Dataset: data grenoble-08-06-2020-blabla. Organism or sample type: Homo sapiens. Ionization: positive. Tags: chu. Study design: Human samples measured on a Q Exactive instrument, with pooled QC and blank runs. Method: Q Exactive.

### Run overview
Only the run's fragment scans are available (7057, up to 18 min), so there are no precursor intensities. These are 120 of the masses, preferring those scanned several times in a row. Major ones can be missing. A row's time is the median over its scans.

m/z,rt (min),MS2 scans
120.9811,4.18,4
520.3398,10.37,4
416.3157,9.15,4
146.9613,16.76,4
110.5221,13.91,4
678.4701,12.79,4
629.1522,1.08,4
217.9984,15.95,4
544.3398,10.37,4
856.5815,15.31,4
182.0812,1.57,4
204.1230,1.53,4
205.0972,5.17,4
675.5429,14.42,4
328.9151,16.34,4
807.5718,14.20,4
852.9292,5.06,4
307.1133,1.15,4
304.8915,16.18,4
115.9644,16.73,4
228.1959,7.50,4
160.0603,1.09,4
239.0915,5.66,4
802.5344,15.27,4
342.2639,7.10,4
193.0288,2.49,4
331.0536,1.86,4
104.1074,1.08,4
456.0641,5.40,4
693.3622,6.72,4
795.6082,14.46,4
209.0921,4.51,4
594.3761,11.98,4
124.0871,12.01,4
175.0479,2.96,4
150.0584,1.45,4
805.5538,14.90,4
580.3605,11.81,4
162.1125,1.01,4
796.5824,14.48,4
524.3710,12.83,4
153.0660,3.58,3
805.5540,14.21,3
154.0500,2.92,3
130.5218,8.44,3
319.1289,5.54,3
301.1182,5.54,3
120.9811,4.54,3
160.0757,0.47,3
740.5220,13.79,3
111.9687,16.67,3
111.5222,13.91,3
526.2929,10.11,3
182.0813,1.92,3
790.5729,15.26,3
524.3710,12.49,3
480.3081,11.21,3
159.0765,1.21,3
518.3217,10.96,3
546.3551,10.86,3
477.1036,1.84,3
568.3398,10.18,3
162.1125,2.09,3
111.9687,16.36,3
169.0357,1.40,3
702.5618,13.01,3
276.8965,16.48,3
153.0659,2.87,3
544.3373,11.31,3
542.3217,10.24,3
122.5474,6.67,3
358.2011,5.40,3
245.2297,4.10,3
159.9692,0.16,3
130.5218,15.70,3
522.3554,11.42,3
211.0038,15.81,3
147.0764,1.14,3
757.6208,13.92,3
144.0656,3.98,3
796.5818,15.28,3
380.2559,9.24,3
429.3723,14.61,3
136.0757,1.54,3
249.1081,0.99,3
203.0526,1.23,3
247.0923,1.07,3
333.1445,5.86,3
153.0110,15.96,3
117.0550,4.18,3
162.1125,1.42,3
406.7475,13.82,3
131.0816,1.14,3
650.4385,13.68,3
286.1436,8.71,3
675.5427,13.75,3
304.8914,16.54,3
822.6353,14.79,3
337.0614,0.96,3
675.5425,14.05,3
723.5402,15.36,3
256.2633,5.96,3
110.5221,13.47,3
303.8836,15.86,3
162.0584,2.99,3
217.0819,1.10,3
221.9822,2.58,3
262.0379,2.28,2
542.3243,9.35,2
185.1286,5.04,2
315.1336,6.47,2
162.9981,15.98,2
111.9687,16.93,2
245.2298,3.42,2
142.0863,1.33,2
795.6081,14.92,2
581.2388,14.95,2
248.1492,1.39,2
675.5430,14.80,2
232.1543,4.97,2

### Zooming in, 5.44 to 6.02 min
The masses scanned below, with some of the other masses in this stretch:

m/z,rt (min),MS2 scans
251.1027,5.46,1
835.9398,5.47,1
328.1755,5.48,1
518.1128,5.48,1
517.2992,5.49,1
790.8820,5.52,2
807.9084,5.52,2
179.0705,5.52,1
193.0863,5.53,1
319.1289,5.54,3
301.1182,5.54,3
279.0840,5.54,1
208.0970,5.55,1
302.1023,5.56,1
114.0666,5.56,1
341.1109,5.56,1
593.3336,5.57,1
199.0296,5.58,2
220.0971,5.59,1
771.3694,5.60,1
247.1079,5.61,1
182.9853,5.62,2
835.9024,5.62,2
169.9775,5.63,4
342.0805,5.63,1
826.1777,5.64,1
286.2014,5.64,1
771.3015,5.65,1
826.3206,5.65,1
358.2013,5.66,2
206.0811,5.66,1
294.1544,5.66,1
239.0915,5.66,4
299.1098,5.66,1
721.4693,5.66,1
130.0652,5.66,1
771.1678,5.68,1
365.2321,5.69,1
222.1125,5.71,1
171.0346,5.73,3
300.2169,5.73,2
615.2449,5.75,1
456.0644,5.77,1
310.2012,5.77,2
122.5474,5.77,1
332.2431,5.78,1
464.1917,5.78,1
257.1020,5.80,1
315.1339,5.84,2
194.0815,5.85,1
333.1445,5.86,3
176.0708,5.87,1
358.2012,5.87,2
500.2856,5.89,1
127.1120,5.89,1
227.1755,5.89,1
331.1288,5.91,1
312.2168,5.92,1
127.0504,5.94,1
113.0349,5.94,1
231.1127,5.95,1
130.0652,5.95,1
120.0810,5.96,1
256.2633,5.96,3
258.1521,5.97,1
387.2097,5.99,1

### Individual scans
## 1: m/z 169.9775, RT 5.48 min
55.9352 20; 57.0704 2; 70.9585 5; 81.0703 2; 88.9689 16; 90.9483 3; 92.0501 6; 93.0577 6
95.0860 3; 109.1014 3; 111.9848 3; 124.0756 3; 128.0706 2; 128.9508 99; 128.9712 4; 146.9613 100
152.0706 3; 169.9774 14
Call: Reads as inorganic or metal-containing ion. Estimated probability 0.80.

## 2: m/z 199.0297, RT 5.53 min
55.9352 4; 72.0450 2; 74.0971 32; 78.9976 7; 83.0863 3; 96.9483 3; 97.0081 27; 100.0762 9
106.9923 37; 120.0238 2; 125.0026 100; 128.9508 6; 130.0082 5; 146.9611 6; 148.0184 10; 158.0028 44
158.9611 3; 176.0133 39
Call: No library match. No formula scored well.

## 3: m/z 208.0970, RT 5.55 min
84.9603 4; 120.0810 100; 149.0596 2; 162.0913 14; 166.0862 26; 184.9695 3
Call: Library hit: N-acetylphenylalanine; C11H13NO3; [M+H]+; CC(=O)NC(Cc1ccccc1)C(=O)O. (Organic acids and derivatives > Carboxylic acids and derivatives).
Peak assignments:
- 166.0862 C9H12NO2+ loss of C2H2O
- 162.0913 C10H12NO+ loss of CH2O2
- 149.0596 C9H9O2+ from *C(Cc1ccccc1)C(=O)O
- 120.0810 C8H10N+ phenylalanine immonium

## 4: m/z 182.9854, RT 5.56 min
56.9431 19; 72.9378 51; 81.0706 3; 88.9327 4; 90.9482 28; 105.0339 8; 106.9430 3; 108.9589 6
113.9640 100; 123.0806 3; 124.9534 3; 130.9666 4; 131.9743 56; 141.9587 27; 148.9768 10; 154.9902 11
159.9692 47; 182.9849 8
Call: Reads as inorganic or metal-containing ion. This scan alone may not settle the call. Estimated probability 0.78.

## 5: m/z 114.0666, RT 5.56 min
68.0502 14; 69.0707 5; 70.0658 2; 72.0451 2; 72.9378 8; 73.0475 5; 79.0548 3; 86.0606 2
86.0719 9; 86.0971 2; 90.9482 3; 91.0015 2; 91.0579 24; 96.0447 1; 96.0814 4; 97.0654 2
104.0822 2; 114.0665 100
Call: Best ion formula, uncertain: C4H8N3O+. The call may need more than this one scan.

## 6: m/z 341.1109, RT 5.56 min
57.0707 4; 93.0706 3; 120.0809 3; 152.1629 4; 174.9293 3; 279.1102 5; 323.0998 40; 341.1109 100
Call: Composition C16H18N2NaO5+; not identified further. Another ion of the same compound would help confirm this.

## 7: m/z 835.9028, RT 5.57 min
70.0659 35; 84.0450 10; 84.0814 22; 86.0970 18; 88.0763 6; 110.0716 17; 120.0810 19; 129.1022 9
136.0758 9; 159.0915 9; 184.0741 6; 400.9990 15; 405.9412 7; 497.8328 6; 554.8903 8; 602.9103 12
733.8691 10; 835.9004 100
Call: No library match. No formula scored well. Small ions: 136.0758 C8H10NO+, 129.1022 C6H13N2O+, 120.0810 C8H10N+, 110.0716 C5H8N3+, 88.0763 C4H10NO+, 86.0970 C5H12N+, 84.0814 C5H10N+, 84.0450 C4H6NO+, 70.0659 C4H8N+. Possible markers: 136.0758 (tyrosine immonium), 120.0810 (phenylalanine immonium), 110.0716 (histidine immonium).

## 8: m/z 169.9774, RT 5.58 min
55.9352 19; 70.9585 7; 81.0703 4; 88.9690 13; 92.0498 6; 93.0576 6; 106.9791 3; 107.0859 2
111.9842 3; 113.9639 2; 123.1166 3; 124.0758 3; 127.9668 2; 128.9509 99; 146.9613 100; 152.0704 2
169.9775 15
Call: Reads as inorganic or metal-containing ion. Estimated probability 0.80.

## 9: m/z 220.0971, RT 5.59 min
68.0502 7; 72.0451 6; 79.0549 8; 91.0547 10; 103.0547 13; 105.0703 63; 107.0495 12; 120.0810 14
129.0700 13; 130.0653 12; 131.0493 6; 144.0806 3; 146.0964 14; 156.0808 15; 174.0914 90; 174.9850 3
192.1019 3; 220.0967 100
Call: Composition C12H14NO3+; not identified further. Estimated probability 0.99. Likely class: Carboxylic acids and derivatives.
Peak assignments:
- 220.0967 precursor
- 174.0914 C11H12NO+ loss of CH2O2
- 156.0808 C11H10N+ loss of CH2O2 + H2O
- 146.0964 C10H12N+ loss of C2H2O3
- 131.0493 C9H7O+ loss of C3H7NO2
- 130.0653 C9H8N+ loss of C3H6O3
- 129.0700 C10H9+ loss of C2H5NO3
- 120.0810 C8H10N+
- 107.0495 C7H7O+
- 105.0703 C8H9+
- 103.0547 C8H7+
- 91.0547 C7H7+
- 79.0549 C6H7+
- 72.0451 C3H6NO+
- 68.0502 C4H6N+

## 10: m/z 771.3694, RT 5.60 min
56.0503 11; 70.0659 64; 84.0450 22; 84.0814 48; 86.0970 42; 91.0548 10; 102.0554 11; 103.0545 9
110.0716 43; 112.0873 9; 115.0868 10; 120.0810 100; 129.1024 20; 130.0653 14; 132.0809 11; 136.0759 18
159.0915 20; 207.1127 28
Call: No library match. No formula scored well. Small ions: 136.0759 C8H10NO+, 132.0809 C9H10N+, 130.0653 C9H8N+, 129.1024 C6H13N2O+, 120.0810 C8H10N+, 115.0868 C5H11N2O+, 112.0873 C5H10N3+, 110.0716 C5H8N3+, 103.0545 C8H7+, 102.0554 C4H8NO2+, 91.0548 C7H7+, 86.0970 C5H12N+, 84.0814 C5H10N+, 84.0450 C4H6NO+, 70.0659 C4H8N+. Possible markers: 136.0759 (tyrosine immonium), 120.0810 (phenylalanine immonium), 110.0716 (histidine immonium).

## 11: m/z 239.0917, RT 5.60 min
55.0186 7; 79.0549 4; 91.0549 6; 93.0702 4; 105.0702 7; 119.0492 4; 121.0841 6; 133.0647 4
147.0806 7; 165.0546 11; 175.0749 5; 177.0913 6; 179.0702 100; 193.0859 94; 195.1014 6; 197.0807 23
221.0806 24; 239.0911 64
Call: C12H15O5+; most likely C12H14O5 as [M+H]+. No structure assigned. Estimated probability 0.79.
Ranked candidates for C12H14O5 [M+H]+:
- 3-carboxy-4-methyl-5-propylene-2-furanpropanoic acid, CC=Cc1oc(CCC(=O)O)c(C(=O)O)c1C, p=0.40
- 3,4-dimethyl-5-carboxyethyl-2-furanacrylic acid, Cc1c(C=CC(=O)O)oc(CCC(=O)O)c1C, p=0.05
- something else, p=0.55
Peak assignments:
- 239.0911 precursor
- 197.0807 C10H13O4+ loss of C2H2O
- 195.1014 C11H15O3+ loss of CO2
- 193.0859 C11H13O3+ loss of CH2O2
- 179.0702 C10H11O3+ loss of C2H4O2
- 177.0913 C11H13O2+ loss of CH2O3
- 165.0546 C9H9O3+ loss of C3H6O2
- 147.0806 C10H11O+ loss of C2H4O4
- 133.0647 C9H9O+
- 119.0492 C8H7O+
- 105.0702 C8H9+
- 91.0549 C7H7+
- 55.0186 C3H3O+

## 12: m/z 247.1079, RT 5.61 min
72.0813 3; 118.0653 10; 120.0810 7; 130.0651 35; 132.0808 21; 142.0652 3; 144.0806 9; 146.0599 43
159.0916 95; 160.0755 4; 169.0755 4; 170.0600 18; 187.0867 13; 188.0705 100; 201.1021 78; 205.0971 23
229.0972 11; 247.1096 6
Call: Likely N-Acetyltryptophan, CC(=O)NC(Cc1c[nH]c2ccccc12)C(=O)O (C13H14N2O3, [M+H]+). Estimated probability 0.89. Likely class: Carboxylic acids and derivatives.
Ranked candidates for C13H14N2O3 [M+H]+:
- N-Acetyltryptophan, CC(=O)NC(Cc1c[nH]c2ccccc12)C(=O)O, p=0.89
- something else, p=0.11
Peak assignments:
- 247.1096 precursor
- 229.0972 C13H13N2O2+ loss of H2O
- 205.0971 C11H13N2O2+ loss of C2H2O
- 201.1021 C12H13N2O+ loss of CH2O2
- 188.0705 C11H10NO2+ from *C(Cc1c[nH]c2ccccc12)C(=O)O
- 187.0867 C11H11N2O+ loss of C2H4O2
- 170.0600 C11H8NO+ loss of C2H7NO2
- 159.0916 C10H11N2+ tryptophan immonium
- 146.0599 C9H8NO+
- 144.0806 C10H10N+
- 132.0808 C9H10N+ from *Cc1c[nH]c2ccccc12
- 130.0651 C9H8N+ indolylmethyl (quinolinium)
- 120.0810 C8H10N+
- 118.0653 C8H8N+ from *c1c[nH]c2ccccc12

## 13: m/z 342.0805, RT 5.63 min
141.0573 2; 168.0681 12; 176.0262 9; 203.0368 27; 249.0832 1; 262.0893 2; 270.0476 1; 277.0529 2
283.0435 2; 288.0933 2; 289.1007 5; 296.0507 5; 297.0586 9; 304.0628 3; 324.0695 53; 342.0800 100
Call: Likely alpha-Hydroxymidazolam, OCc1ncc2n1-c1ccc(Cl)cc1C(c1ccccc1F)=NC2 (C18H13ClFN3O, [M+H]+).

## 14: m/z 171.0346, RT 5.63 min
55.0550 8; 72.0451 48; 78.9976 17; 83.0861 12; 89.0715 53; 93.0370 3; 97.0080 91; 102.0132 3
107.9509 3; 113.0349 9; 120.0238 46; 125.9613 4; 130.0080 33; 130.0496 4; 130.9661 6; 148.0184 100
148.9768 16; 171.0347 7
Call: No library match. No formula scored well.

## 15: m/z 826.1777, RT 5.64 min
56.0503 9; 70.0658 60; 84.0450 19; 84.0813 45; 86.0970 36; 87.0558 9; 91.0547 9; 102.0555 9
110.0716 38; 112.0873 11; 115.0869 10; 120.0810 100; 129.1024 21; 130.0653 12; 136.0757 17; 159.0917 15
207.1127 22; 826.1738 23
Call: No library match. No formula scored well. Small ions: 159.0917 C10H11N2+, 136.0757 C8H10NO+, 130.0653 C9H8N+, 129.1024 C6H13N2O+, 120.0810 C8H10N+, 115.0869 C5H11N2O+, 112.0873 C5H10N3+, 110.0716 C5H8N3+, 102.0555 C4H8NO2+, 91.0547 C7H7+, 87.0558 C3H7N2O+, 86.0970 C5H12N+, 84.0813 C5H10N+, 84.0450 C4H6NO+, 70.0658 C4H8N+. Possible markers: 159.0917 (tryptophan immonium), 136.0757 (tyrosine immonium), 120.0810 (phenylalanine immonium).

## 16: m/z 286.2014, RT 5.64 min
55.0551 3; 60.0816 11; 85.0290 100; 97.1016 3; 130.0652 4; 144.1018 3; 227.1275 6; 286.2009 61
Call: Composition C15H28NO4+; not identified further. Estimated probability 1.00. Likely class: Fatty Acyls.
Peak assignments:
- 286.2009 precursor
- 85.0290 C4H5O2+
- 60.0816 C3H10N+

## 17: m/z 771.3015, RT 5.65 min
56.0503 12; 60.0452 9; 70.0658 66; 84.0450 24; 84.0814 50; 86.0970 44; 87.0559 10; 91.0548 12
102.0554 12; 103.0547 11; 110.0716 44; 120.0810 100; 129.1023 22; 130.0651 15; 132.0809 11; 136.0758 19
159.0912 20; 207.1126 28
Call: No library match. No formula scored well. Small ions: 136.0758 C8H10NO+, 132.0809 C9H10N+, 130.0651 C9H8N+, 129.1023 C6H13N2O+, 120.0810 C8H10N+, 110.0716 C5H8N3+, 103.0547 C8H7+, 102.0554 C4H8NO2+, 91.0548 C7H7+, 87.0559 C3H7N2O+, 86.0970 C5H12N+, 84.0814 C5H10N+, 84.0450 C4H6NO+, 70.0658 C4H8N+. Possible markers: 136.0758 (tyrosine immonium), 120.0810 (phenylalanine immonium), 110.0716 (histidine immonium).

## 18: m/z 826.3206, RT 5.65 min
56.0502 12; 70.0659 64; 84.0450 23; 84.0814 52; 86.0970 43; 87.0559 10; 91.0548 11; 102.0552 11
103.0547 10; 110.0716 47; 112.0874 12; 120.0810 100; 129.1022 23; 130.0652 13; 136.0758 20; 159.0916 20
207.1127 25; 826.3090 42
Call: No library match. No formula scored well. Small ions: 136.0758 C8H10NO+, 130.0652 C9H8N+, 129.1022 C6H13N2O+, 120.0810 C8H10N+, 112.0874 C5H10N3+, 110.0716 C5H8N3+, 103.0547 C8H7+, 102.0552 C4H8NO2+, 91.0548 C7H7+, 87.0559 C3H7N2O+, 86.0970 C5H12N+, 84.0814 C5H10N+, 84.0450 C4H6NO+, 70.0659 C4H8N+. Possible markers: 136.0758 (tyrosine immonium), 120.0810 (phenylalanine immonium), 110.0716 (histidine immonium).

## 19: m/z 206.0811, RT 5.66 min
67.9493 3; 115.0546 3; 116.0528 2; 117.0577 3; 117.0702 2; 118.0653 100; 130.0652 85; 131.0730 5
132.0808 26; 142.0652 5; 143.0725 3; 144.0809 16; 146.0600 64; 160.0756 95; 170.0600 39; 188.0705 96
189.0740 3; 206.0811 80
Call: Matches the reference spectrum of Indolelactic acid. Formula C11H11NO3, ion [M+H]+, structure O=C(O)C(O)Cc1c[nH]c2ccccc12. Belongs to Indoles and derivatives.
Peak assignments:
- 206.0811 precursor
- 188.0705 C11H10NO2+ loss of H2O
- 170.0600 C11H8NO+ loss of 2 H2O
- 160.0756 C10H10NO+ loss of CH2O2
- 146.0600 C9H8NO+ loss of C2H4O2
- 144.0809 C10H10N+ loss of CH2O3
- 142.0652 C10H8N+ loss of CH2O2 + H2O
- 132.0808 C9H10N+ from *Cc1c[nH]c2ccccc12
- 130.0652 C9H8N+ indolylmethyl (quinolinium)
- 118.0653 C8H8N+ from *c1c[nH]c2ccccc12
- 115.0546 C9H7+ loss of C2H5NO3

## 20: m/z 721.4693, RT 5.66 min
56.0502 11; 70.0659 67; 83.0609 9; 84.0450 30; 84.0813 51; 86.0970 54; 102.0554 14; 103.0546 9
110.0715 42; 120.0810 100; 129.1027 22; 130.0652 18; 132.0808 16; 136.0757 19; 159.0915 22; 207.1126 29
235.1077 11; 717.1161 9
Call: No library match. No formula scored well. Small ions: 136.0757 C8H10NO+, 132.0808 C9H10N+, 130.0652 C9H8N+, 129.1027 C6H13N2O+, 120.0810 C8H10N+, 110.0715 C5H8N3+, 103.0546 C8H7+, 102.0554 C4H8NO2+, 86.0970 C5H12N+, 84.0813 C5H10N+, 84.0450 C4H6NO+, 83.0609 C4H7N2+, 70.0659 C4H8N+. Possible markers: 136.0757 (tyrosine immonium), 130.0652 (indole methylene), 120.0810 (phenylalanine immonium).

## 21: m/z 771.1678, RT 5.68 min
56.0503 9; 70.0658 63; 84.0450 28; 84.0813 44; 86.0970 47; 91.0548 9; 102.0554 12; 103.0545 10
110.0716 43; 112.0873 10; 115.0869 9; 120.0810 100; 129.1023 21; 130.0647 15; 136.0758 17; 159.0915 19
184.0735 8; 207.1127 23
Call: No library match. No formula scored well. Small ions: 136.0758 C8H10NO+, 129.1023 C6H13N2O+, 120.0810 C8H10N+, 115.0869 C5H11N2O+, 112.0873 C5H10N3+, 110.0716 C5H8N3+, 103.0545 C8H7+, 102.0554 C4H8NO2+, 91.0548 C7H7+, 86.0970 C5H12N+, 84.0813 C5H10N+, 84.0450 C4H6NO+, 70.0658 C4H8N+. Possible markers: 136.0758 (tyrosine immonium), 120.0810 (phenylalanine immonium), 110.0716 (histidine immonium).

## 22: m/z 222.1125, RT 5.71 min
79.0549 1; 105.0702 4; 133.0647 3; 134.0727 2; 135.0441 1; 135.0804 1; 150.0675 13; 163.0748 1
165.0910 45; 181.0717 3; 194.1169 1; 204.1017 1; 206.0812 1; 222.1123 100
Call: Composition C12H16NO3+; not identified further. Estimated probability 1.00. Likely class: Isoquinolines and derivatives.
Peak assignments:
- 222.1123 precursor
- 165.0910 C10H13O2+ loss of C2H3NO
- 150.0675 C9H10O2+•
- 133.0647 C9H9O+ loss of C3H7NO2
- 105.0702 C8H9+

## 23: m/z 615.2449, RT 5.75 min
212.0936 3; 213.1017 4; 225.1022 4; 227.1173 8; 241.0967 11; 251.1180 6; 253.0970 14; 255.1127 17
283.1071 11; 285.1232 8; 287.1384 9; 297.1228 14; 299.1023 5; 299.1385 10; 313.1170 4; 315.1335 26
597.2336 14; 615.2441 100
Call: Best ion formula, uncertain: C33H35N4O8+.

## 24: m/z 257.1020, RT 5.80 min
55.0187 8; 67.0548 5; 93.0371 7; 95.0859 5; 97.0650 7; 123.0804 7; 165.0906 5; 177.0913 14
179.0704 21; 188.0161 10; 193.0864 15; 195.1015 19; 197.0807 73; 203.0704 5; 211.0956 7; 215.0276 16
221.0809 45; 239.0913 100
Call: C12H17O6+; most likely C12H16O6 as [M+H]+. No structure assigned. Estimated probability 0.81.
Peak assignments:
- 239.0913 C12H15O5+ loss of H2O
- 221.0809 C12H13O4+ loss of 2 H2O
- 203.0704 C12H11O3+ loss of 3 H2O
- 197.0807 C10H13O4+ loss of C2H4O2
- 195.1015 C11H15O3+ loss of CH2O3
- 193.0864 C11H13O3+ loss of CH2O2 + H2O
- 179.0704 C10H11O3+ loss of C2H6O3
- 177.0913 C11H13O2+ loss of CH4O4
- 165.0906 C10H13O2+ loss of C2H4O4
- 123.0804 C8H11O+
- 97.0650 C6H9O+
- 95.0859 C7H11+
- 67.0548 C5H7+
- 55.0187 C3H3O+

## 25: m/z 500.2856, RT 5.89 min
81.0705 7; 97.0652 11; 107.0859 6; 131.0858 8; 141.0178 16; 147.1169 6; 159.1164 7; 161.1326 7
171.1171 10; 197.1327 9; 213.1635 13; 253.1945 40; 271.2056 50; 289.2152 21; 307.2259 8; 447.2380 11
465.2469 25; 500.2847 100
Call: Tentatively 11-beta-hydroxyandrosterone-3-glucuronide, CC12CC(O)C3C(CCC4CC(OC5OC(C(=O)O)C(O)C(O)C5O)CCC43C)C1CCC2=O or a related isomer (C25H38O9, [M+NH4]+). Estimated probability 0.51. Likely class: Steroids and steroid derivatives.
Ranked candidates for C25H38O9 [M+NH4]+:
- 11-beta-hydroxyandrosterone-3-glucuronide, CC12CC(O)C3C(CCC4CC(OC5OC(C(=O)O)C(O)C(O)C5O)CCC43C)C1CCC2=O, p=0.41
- CC12CCC3C(CCC4CC(OC5OC(C(=O)O)C(O)C(O)C5O)CC(O)C43C)C1CCC2=O, p=0.07
- something else, p=0.52
Peak assignments:
- 500.2847 precursor
- 447.2380 C25H35O7+ loss of 2 H2O + NH3
- 271.2056 C19H27O+
- 213.1635 C16H21+
- 197.1327 C15H17+
- 171.1171 C13H15+
- 161.1326 C12H17+
- 159.1164 C12H15+
- 147.1169 C11H15+
- 141.0178 C6H5O4+
- 131.0858 C10H11+
- 107.0859 C8H11+
- 97.0652 C6H9O+
- 81.0705 C6H9+

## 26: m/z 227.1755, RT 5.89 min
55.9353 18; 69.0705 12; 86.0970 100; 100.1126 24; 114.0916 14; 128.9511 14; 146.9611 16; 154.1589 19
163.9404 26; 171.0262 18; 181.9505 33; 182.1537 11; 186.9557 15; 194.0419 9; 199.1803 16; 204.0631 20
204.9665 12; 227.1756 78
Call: C12H23N2O2+; most likely C12H22N2O2 as [M+H]+. No structure assigned. Estimated probability 0.90. Likely class: Carboxylic acids and derivatives.
Ranked candidates for C12H22N2O2 [M+H]+:
- Cyclo(L-leucyl-leucyl), CC(C)CC1NC(=O)C(CC(C)C)NC1=O, p=0.13
- cyclo(L-isoleucyl-isoleucyl), CCC(C)C1NC(=O)C(C(C)CC)NC1=O, p=0.05
- Cyclo-(Leu-Ile), CCC(C)C1N=C(O)C(CC(C)C)N=C1O, p=0.04
- something else, p=0.78
Peak assignments:
- 227.1756 precursor
- 199.1803 C11H23N2O+ loss of CO
- 182.1537 C11H20NO+ loss of CH3NO
- 154.1589 C10H20N+ loss of C2H3NO2
- 114.0916 C6H12NO+
- 100.1126 C6H14N+
- 86.0970 C5H12N+
- 69.0705 C5H9+

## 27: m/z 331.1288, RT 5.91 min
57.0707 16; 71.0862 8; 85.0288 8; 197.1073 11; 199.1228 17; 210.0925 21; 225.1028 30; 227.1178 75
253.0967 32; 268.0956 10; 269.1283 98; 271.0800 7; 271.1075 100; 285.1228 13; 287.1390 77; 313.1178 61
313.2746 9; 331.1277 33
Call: C17H19N2O5+; most likely C17H18N2O5 as [M+H]+. No structure assigned.

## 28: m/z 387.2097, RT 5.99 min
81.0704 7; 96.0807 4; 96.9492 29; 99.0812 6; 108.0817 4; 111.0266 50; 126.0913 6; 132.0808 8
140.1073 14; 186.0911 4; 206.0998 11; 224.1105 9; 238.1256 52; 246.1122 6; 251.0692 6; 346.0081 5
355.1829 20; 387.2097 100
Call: Sufentanil, CCC(=O)N(c1ccccc1)C1(COC)CCN(CCc2cccs2)CC1; C22H30N2O2S, [M+H]+. No standard was run.

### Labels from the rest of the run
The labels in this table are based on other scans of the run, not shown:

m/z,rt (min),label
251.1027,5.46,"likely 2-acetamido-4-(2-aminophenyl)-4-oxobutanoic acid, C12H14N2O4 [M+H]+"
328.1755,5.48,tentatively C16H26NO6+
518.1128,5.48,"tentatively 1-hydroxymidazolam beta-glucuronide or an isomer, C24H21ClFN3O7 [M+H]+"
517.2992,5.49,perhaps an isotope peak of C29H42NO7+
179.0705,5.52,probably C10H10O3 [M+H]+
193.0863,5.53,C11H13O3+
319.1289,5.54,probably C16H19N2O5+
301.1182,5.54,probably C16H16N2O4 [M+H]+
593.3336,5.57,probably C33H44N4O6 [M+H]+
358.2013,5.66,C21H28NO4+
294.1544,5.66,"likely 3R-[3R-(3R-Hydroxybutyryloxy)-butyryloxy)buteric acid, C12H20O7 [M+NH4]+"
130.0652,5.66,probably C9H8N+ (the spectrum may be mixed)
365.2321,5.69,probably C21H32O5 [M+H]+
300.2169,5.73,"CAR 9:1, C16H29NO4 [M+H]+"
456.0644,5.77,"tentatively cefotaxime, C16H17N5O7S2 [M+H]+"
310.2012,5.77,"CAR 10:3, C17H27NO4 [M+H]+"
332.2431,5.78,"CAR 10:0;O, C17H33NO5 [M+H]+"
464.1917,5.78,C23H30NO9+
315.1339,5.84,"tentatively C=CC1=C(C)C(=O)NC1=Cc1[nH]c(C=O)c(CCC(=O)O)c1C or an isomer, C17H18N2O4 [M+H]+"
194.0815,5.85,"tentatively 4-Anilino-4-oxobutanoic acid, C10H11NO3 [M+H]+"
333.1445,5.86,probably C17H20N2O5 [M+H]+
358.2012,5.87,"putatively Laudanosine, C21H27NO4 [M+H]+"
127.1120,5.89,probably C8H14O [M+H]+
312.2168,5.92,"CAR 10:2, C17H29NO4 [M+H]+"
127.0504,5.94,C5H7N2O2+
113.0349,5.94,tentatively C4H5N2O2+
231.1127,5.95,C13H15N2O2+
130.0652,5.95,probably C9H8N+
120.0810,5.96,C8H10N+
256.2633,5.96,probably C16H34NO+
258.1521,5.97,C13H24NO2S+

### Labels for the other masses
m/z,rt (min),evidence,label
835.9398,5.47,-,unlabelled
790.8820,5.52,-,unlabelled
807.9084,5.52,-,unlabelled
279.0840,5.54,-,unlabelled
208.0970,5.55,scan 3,"putatively N-acetylphenylalanine, C11H13NO3 [M+H]+"
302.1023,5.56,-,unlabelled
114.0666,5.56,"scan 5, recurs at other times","tentatively C4H8N3O+ (perhaps background, or a peak's tail)"
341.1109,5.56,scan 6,probably C16H18N2NaO5+
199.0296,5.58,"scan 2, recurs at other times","unlabelled (perhaps background, or a peak's tail)"
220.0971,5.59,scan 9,C12H14NO3+
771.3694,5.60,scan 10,unlabelled
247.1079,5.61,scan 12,"likely N-Acetyltryptophan, C13H14N2O3 [M+H]+"
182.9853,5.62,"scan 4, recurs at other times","probably an inorganic or metal-containing ion (perhaps background, or a peak's tail)"
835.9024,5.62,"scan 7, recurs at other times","unlabelled (perhaps background, or a peak's tail)"
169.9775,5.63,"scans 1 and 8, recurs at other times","probably an inorganic or metal-containing ion (perhaps background, or a peak's tail)"
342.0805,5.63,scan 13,"likely alpha-Hydroxymidazolam, C18H13ClFN3O [M+H]+"
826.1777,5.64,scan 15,unlabelled
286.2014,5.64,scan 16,C15H28NO4+
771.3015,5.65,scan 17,unlabelled
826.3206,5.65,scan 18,unlabelled
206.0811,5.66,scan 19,"putatively Indolelactic acid, C11H11NO3 [M+H]+"
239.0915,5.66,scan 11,probably C12H14O5 [M+H]+
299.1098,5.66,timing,probably [M+Na]+ of the molecule that gives 294.1544 (C12H20O7)
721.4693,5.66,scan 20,unlabelled
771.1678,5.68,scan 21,unlabelled
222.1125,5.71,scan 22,C12H16NO3+
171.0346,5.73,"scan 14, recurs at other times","unlabelled (perhaps background, or a peak's tail)"
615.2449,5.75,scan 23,tentatively C33H35N4O8+
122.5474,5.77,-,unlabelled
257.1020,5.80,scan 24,probably C12H16O6 [M+H]+
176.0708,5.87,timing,probably [M+H-H2O]+ of the molecule that gives 194.0815 (tentatively 4-Anilino-4-oxobutanoic acid)
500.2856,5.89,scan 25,"tentatively 11-beta-hydroxyandrosterone-3-glucuronide or an isomer, C25H38O9 [M+NH4]+"
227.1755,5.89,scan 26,probably C12H22N2O2 [M+H]+
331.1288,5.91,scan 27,probably C17H18N2O5 [M+H]+
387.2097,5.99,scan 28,"likely Sufentanil, C22H30N2O2S [M+H]+"

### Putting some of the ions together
- At 5.66 min, 2 masses probably come from one molecule, likely 3R-[3R-(3R-Hydroxybutyryloxy)-butyryloxy)buteric acid (C12H20O7): 294.1544 [M+NH4]+ and 299.1098 [M+Na]+.
- At 5.85 min, 2 masses probably come from one molecule, tentatively 4-Anilino-4-oxobutanoic acid (C10H11NO3): 194.0815 [M+H]+ and 176.0708 [M+H-H2O]+.